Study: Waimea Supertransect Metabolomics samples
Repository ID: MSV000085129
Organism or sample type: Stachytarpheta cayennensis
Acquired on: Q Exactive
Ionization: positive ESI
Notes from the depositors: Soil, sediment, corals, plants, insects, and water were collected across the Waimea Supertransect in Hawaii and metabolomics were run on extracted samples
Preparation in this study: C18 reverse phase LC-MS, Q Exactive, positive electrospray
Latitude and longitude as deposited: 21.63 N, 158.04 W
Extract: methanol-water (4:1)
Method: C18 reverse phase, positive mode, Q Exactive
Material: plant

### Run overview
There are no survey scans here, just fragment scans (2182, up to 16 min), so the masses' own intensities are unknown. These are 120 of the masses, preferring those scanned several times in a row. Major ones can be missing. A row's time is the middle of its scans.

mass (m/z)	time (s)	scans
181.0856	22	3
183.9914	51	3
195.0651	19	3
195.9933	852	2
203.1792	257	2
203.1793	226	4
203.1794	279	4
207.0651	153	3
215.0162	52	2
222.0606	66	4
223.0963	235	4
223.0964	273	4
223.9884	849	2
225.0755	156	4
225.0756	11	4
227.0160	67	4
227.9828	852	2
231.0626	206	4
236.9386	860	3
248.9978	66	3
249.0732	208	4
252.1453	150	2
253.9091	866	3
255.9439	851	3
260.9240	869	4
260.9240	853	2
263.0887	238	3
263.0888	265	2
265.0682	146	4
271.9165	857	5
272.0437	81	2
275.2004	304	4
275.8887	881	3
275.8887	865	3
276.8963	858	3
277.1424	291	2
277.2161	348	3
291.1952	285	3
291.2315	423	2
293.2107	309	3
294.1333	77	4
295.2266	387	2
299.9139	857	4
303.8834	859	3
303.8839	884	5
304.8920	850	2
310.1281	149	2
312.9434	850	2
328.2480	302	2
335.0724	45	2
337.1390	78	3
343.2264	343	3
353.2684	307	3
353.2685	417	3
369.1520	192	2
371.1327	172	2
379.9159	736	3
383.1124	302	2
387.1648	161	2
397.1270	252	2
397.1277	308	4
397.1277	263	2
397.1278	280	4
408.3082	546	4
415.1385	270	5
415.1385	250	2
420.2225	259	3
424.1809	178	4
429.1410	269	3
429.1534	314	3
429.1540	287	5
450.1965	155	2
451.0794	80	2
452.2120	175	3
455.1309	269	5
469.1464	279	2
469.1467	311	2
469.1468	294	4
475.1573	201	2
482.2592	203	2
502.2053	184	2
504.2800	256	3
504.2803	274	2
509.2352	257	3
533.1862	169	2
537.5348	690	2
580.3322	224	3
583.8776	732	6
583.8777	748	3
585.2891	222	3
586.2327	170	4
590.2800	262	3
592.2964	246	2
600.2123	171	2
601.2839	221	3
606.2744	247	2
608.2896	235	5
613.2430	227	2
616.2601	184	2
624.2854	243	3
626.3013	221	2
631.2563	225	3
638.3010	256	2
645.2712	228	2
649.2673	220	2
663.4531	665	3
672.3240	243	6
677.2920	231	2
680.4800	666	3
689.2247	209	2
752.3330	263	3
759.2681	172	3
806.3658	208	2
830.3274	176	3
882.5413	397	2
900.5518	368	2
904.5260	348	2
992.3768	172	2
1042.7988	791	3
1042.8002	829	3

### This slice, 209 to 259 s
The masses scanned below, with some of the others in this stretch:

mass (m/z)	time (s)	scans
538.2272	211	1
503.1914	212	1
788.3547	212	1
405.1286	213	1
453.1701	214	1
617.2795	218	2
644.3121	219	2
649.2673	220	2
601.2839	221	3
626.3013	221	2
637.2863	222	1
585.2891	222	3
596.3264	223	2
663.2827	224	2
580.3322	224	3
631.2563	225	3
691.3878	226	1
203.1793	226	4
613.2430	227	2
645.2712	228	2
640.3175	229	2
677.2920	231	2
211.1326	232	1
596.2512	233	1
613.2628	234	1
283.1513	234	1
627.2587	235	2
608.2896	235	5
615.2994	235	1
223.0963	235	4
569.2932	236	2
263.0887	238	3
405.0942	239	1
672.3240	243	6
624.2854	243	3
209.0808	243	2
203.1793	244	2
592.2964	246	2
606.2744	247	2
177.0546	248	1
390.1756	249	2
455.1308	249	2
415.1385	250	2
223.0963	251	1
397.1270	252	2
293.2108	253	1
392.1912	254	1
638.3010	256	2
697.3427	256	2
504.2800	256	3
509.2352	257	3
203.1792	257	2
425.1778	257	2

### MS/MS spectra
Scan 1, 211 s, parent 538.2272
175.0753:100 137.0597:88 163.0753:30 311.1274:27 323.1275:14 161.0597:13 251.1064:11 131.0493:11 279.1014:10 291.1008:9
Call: Tentatively COc1cc(C2Oc3c(OC)cc(C=CCO)cc3C2COC2OC(CO)C(O)C(O)C2O)ccc1O or a related isomer (C26H32O11, [M+NH4]+). Class: 2-arylbenzofuran flavonoids.
Fragment ions: 311.1274 = C19H19O4+; 291.1008 = C19H15O3+; 279.1014 = C18H15O3+; 251.1064 = C17H15O2+; 175.0753 = C11H11O2+; 163.0753 = C10H11O2+; 161.0597 = C10H9O2+; 137.0597 = C8H9O2+; 131.0493 = C9H7O+

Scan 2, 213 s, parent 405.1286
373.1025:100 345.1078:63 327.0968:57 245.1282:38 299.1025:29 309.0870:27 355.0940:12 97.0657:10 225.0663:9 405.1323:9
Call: C19H21N2O8+; most likely C19H20N2O8 as [M+H]+. No structure assigned.
Fragment ions: 405.1323 = C19H21N2O8+ (precursor); 373.1025 = C18H17N2O7+ (loss of CH4O); 345.1078 = C17H17N2O6+ (loss of C2H4O2); 327.0968 = C17H15N2O5+ (loss of C2H6O3); 309.0870 = C17H13N2O4+; 299.1025 = C16H15N2O4+; 245.1282 = C14H17N2O2+; 225.0663 = C13H9N2O2+; 97.0657 = C6H9O+

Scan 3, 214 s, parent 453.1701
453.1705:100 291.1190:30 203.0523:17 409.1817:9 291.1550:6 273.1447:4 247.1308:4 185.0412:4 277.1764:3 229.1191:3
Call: Neutral losses: CO2 to 409.1817, C6H10O5 to 291.1190. No confident formula. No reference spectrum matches.

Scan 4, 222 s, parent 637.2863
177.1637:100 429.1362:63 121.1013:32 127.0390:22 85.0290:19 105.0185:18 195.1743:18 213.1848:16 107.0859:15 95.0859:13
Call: Low-mass fragments fit 127.0390 C6H7O3+, 121.1013 C9H13+, 107.0859 C8H11+, 105.0185 C3H5O4+, 95.0859 C7H11+, 85.0290 C4H5O2+. Ranked ion formulas (unconfirmed): C27H50NaO13S+ 0.15. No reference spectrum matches.

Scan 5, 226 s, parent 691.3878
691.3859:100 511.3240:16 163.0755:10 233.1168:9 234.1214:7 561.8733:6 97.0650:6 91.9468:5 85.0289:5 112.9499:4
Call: C32H60NaO14+; most likely C32H60O14 as [M+Na]+. No structure assigned. This ion alone may not settle the call.
Fragment ions: 691.3859 = C32H60NaO14+ (precursor); 511.3240 = C26H48NaO8+; 233.1168 = C14H17O3+; 163.0755 = C10H11O2+; 97.0650 = C6H9O+; 85.0289 = C4H5O2+

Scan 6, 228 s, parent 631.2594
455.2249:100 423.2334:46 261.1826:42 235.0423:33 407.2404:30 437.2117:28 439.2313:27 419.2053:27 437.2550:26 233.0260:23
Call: C27H44NaO15+; most likely C27H44O15 as [M+Na]+. No structure assigned. This scan alone may not settle the call.
Fragment ions: 455.2249 = C21H36NaO9+; 439.2313 = C21H36NaO8+; 437.2550 = C24H37O7+; 419.2053 = C21H32NaO7+; 407.2404 = C21H36NaO6+; 261.1826 = C15H26NaO2+; 235.0423 = C6H12NaO8+; 233.0260 = C6H10NaO8+

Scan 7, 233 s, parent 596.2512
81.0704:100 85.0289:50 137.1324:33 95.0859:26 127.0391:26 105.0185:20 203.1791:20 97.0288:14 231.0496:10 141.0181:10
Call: Low-mass fragments fit 141.0181 C6H5O4+, 137.1324 C10H17+, 127.0391 C6H7O3+, 105.0185 C3H5O4+, 97.0288 C5H5O2+, 95.0859 C7H11+, 85.0289 C4H5O2+, 81.0704 C6H9+. No confident formula. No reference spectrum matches.

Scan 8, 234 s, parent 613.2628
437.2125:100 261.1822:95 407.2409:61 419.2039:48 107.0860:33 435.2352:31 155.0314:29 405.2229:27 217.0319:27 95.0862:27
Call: Low-mass fragments fit 107.0860 C8H11+. No confident formula. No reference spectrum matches.

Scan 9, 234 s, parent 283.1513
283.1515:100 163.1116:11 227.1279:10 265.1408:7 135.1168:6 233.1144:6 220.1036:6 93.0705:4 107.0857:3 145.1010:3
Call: Neutral losses: H2O to 265.1408. Ranked ion formulas (unconfirmed): C13H24NaO5+ 0.51. If right, neutral C13H24O5, [M+Na]+. Assuming C13H24NaO5+: fragments: 265.1408 C13H22NaO4+, 227.1279 C12H19O4+, 163.1116 C11H15O+, 145.1010 C11H13+, 135.1168 C10H15+, 107.0857 C8H11+, 93.0705 C7H9+. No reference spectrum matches.

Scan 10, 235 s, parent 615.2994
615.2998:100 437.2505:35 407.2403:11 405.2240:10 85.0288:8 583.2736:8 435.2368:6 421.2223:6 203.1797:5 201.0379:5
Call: Neutral losses: CH4O to 583.2736, C6H12O6 to 435.2368. Low-mass fragments fit 85.0288 C4H5O2+. No confident formula. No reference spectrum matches.

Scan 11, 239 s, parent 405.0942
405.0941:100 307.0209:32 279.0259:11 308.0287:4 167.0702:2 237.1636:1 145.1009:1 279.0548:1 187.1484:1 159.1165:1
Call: C21H18NaO7+; most likely C21H18O7 as [M+Na]+. No structure assigned.
Fragment ions: 405.0941 = C21H18NaO7+ (precursor); 308.0287 = C15H9NaO6+•; 307.0209 = C15H8NaO6+ (loss of C6H10O); 279.0259 = C14H8NaO5+; 167.0702 = C9H11O3+

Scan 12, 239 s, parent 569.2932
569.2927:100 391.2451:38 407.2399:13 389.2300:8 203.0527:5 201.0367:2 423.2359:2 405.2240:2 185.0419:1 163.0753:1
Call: C27H46NaO11+; most likely C27H46O11 as [M+Na]+. No structure assigned.
Fragment ions: 569.2927 = C27H46NaO11+ (precursor); 423.2359 = C21H36NaO7+; 407.2399 = C21H36NaO6+; 405.2240 = C21H34NaO6+; 391.2451 = C21H36NaO5+; 389.2300 = C21H34NaO5+; 203.0527 = C6H12NaO6+; 201.0367 = C6H10NaO6+

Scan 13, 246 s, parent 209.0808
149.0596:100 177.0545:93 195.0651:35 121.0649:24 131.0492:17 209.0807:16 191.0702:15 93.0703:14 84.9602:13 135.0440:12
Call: The ion is C11H13O4+.
Fragment ions: 209.0807 = C11H13O4+ (precursor); 195.0651 = C10H11O4+ (loss of CH2); 191.0702 = C11H11O3+ (loss of H2O); 177.0545 = C10H9O3+ (loss of CH4O); 149.0596 = C9H9O2+ (loss of C2H4O2); 135.0440 = C8H7O2+ (loss of C3H6O2); 131.0492 = C9H7O+ (loss of C2H6O3); 121.0649 = C8H9O+ (loss of C3H4O3); 93.0703 = C7H9+

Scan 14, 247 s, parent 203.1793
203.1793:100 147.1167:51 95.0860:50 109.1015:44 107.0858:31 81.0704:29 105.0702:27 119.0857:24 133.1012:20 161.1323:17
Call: The ion is C15H23+.
Fragment ions: 203.1793 = C15H23+ (precursor); 161.1323 = C12H17+ (loss of C3H6); 147.1167 = C11H15+ (loss of C4H8); 133.1012 = C10H13+ (loss of C5H10); 119.0857 = C9H11+ (loss of C6H12); 109.1015 = C8H13+ (loss of C7H10); 107.0858 = C8H11+ (loss of C7H12); 105.0702 = C8H9+ (loss of C7H14); 95.0860 = C7H11+; 81.0704 = C6H9+

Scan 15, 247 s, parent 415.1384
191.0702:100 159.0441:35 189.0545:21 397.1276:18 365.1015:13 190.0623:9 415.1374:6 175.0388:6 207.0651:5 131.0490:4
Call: The ion is C22H23O8+.
Fragment ions: 415.1374 = C22H23O8+ (precursor); 397.1276 = C22H21O7+ (loss of H2O); 365.1015 = C21H17O6+; 207.0651 = C11H11O4+; 191.0702 = C11H11O3+; 189.0545 = C11H9O3+; 175.0388 = C10H7O3+; 159.0441 = C10H7O2+; 131.0490 = C9H7O+

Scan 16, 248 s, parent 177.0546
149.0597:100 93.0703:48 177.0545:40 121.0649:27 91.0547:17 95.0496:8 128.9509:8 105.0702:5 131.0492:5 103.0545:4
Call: The ion is C10H9O3+. Class: Benzofurans.
Fragment ions: 177.0545 = C10H9O3+ (precursor); 149.0597 = C9H9O2+ (loss of CO); 131.0492 = C9H7O+ (loss of CH2O2); 121.0649 = C8H9O+ (loss of C2O2); 105.0702 = C8H9+ (loss of C2O3); 95.0496 = C6H7O+ (loss of C4H2O2); 93.0703 = C7H9+ (loss of C3O3); 91.0547 = C7H7+ (loss of C3H2O3)

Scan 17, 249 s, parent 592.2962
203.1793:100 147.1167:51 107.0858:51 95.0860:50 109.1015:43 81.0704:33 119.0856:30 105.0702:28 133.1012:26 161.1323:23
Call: C27H46NO13+; most likely C27H42O13 as [M+NH4]+. No structure assigned.
Fragment ions: 203.1793 = C15H23+; 161.1323 = C12H17+; 147.1167 = C11H15+; 133.1012 = C10H13+; 119.0856 = C9H11+; 109.1015 = C8H13+; 107.0858 = C8H11+; 105.0702 = C8H9+; 95.0860 = C7H11+; 81.0704 = C6H9+

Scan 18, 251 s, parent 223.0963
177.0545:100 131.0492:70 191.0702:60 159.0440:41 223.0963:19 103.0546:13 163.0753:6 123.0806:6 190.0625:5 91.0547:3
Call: The ion is C12H15O4+.
Fragment ions: 223.0963 = C12H15O4+ (precursor); 191.0702 = C11H11O3+ (loss of CH4O); 177.0545 = C10H9O3+ (loss of C2H6O); 163.0753 = C10H11O2+ (loss of C2H4O2); 159.0440 = C10H7O2+; 131.0492 = C9H7O+ (loss of C3H8O3); 123.0806 = C8H11O+; 103.0546 = C8H7+

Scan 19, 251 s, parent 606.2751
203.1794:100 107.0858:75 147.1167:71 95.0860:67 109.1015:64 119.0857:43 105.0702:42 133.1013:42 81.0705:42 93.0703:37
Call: C27H44NO14+; most likely C27H40O14 as [M+NH4]+. No structure assigned.
Fragment ions: 203.1794 = C15H23+; 147.1167 = C11H15+; 133.1013 = C10H13+; 119.0857 = C9H11+; 109.1015 = C8H13+; 107.0858 = C8H11+; 105.0702 = C8H9+; 95.0860 = C7H11+; 93.0703 = C7H9+; 81.0705 = C6H9+

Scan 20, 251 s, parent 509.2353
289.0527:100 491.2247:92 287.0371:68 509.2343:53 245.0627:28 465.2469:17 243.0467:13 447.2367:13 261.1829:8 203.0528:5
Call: C24H38NaO10+; most likely C24H38O10 as [M+Na]+. No structure assigned.
Fragment ions: 509.2343 = C24H38NaO10+ (precursor); 491.2247 = C24H36NaO9+ (loss of H2O); 465.2469 = C23H38NaO8+ (loss of CO2); 447.2367 = C23H36NaO7+ (loss of CH2O3); 289.0527 = C9H14NaO9+; 287.0371 = C9H12NaO9+; 261.1829 = C15H26NaO2+; 245.0627 = C8H14NaO7+; 243.0467 = C8H12NaO7+; 203.0528 = C6H12NaO6+

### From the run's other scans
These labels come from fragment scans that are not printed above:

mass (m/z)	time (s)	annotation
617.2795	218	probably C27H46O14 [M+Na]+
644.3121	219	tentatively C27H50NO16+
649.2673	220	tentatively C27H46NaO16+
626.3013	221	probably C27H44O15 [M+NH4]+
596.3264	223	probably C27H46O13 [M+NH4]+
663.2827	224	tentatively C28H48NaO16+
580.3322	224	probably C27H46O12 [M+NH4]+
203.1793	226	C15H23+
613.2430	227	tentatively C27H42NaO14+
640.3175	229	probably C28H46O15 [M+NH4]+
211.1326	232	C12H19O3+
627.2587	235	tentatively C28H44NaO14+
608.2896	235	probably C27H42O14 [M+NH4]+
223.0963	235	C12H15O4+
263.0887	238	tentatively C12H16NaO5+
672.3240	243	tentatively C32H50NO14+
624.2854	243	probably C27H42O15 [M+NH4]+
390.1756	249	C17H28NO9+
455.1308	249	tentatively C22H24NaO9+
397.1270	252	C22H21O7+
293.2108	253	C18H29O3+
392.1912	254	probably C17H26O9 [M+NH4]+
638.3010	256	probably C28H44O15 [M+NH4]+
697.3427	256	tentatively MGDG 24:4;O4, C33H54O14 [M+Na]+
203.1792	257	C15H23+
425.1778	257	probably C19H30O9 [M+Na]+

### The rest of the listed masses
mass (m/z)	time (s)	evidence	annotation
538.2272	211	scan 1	tentatively COc1cc(C2Oc3c(OC)cc(C=CCO)cc3C2COC2OC(CO)C(O)C(O)C2O)ccc1O or an isomer, C26H32O11 [M+NH4]+
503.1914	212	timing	probably [M+H-H2O]+ of the molecule that gives 538.2272 (C26H32O11)
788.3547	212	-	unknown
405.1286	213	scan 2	probably C19H20N2O8 [M+H]+
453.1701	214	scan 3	unknown
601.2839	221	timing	probably [M+Na]+ of the molecule that gives 596.3264 (C27H46O13)
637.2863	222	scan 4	unknown
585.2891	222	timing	probably [M+Na]+ of the molecule that gives 580.3322 (C27H46O12)
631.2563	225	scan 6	probably C27H44O15 [M+Na]+
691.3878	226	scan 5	probably C32H60O14 [M+Na]+
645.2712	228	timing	probably [M+Na]+ of the molecule that gives 640.3175 (C28H46O15)
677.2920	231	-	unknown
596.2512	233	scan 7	unknown
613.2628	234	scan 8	unknown
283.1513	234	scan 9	unknown
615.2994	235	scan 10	unknown
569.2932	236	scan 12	probably C27H46O11 [M+Na]+
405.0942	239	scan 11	probably C21H18O7 [M+Na]+
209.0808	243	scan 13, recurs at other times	C11H13O4+ (perhaps background, or a peak's tail)
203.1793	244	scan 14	C15H23+
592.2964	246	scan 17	probably C27H42O13 [M+NH4]+
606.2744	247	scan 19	probably C27H40O14 [M+NH4]+
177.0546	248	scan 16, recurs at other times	C10H9O3+ (perhaps background, or a peak's tail)
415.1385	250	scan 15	C22H23O8+
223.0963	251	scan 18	C12H15O4+
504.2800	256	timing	probably [M+NH4]+ of the molecule that gives 509.2352 (C24H38O10)
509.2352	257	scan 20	probably C24H38O10 [M+Na]+

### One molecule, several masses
- At 211 s, 2 masses probably come from one molecule, tentatively COc1cc(C2Oc3c(OC)cc(C=CCO)cc3C2COC2OC(CO)C(O)C(O)C2O)ccc1O or an isomer (C26H32O11): 538.2272 [M+NH4]+ and 503.1914 [M+H-H2O]+.
- At 223 s, 2 masses probably come from one molecule, C27H46O13: 596.3264 [M+NH4]+ and 601.2839 [M+Na]+.
- At 224 s, 2 masses probably come from one molecule, C27H46O12: 580.3322 [M+NH4]+ and 585.2891 [M+Na]+.
- At 229 s, 2 masses probably come from one molecule, C28H46O15: 640.3175 [M+NH4]+ and 645.2712 [M+Na]+.
- At 257 s, 2 masses probably come from one molecule, C24H38O10: 509.2352 [M+Na]+ and 504.2800 [M+NH4]+.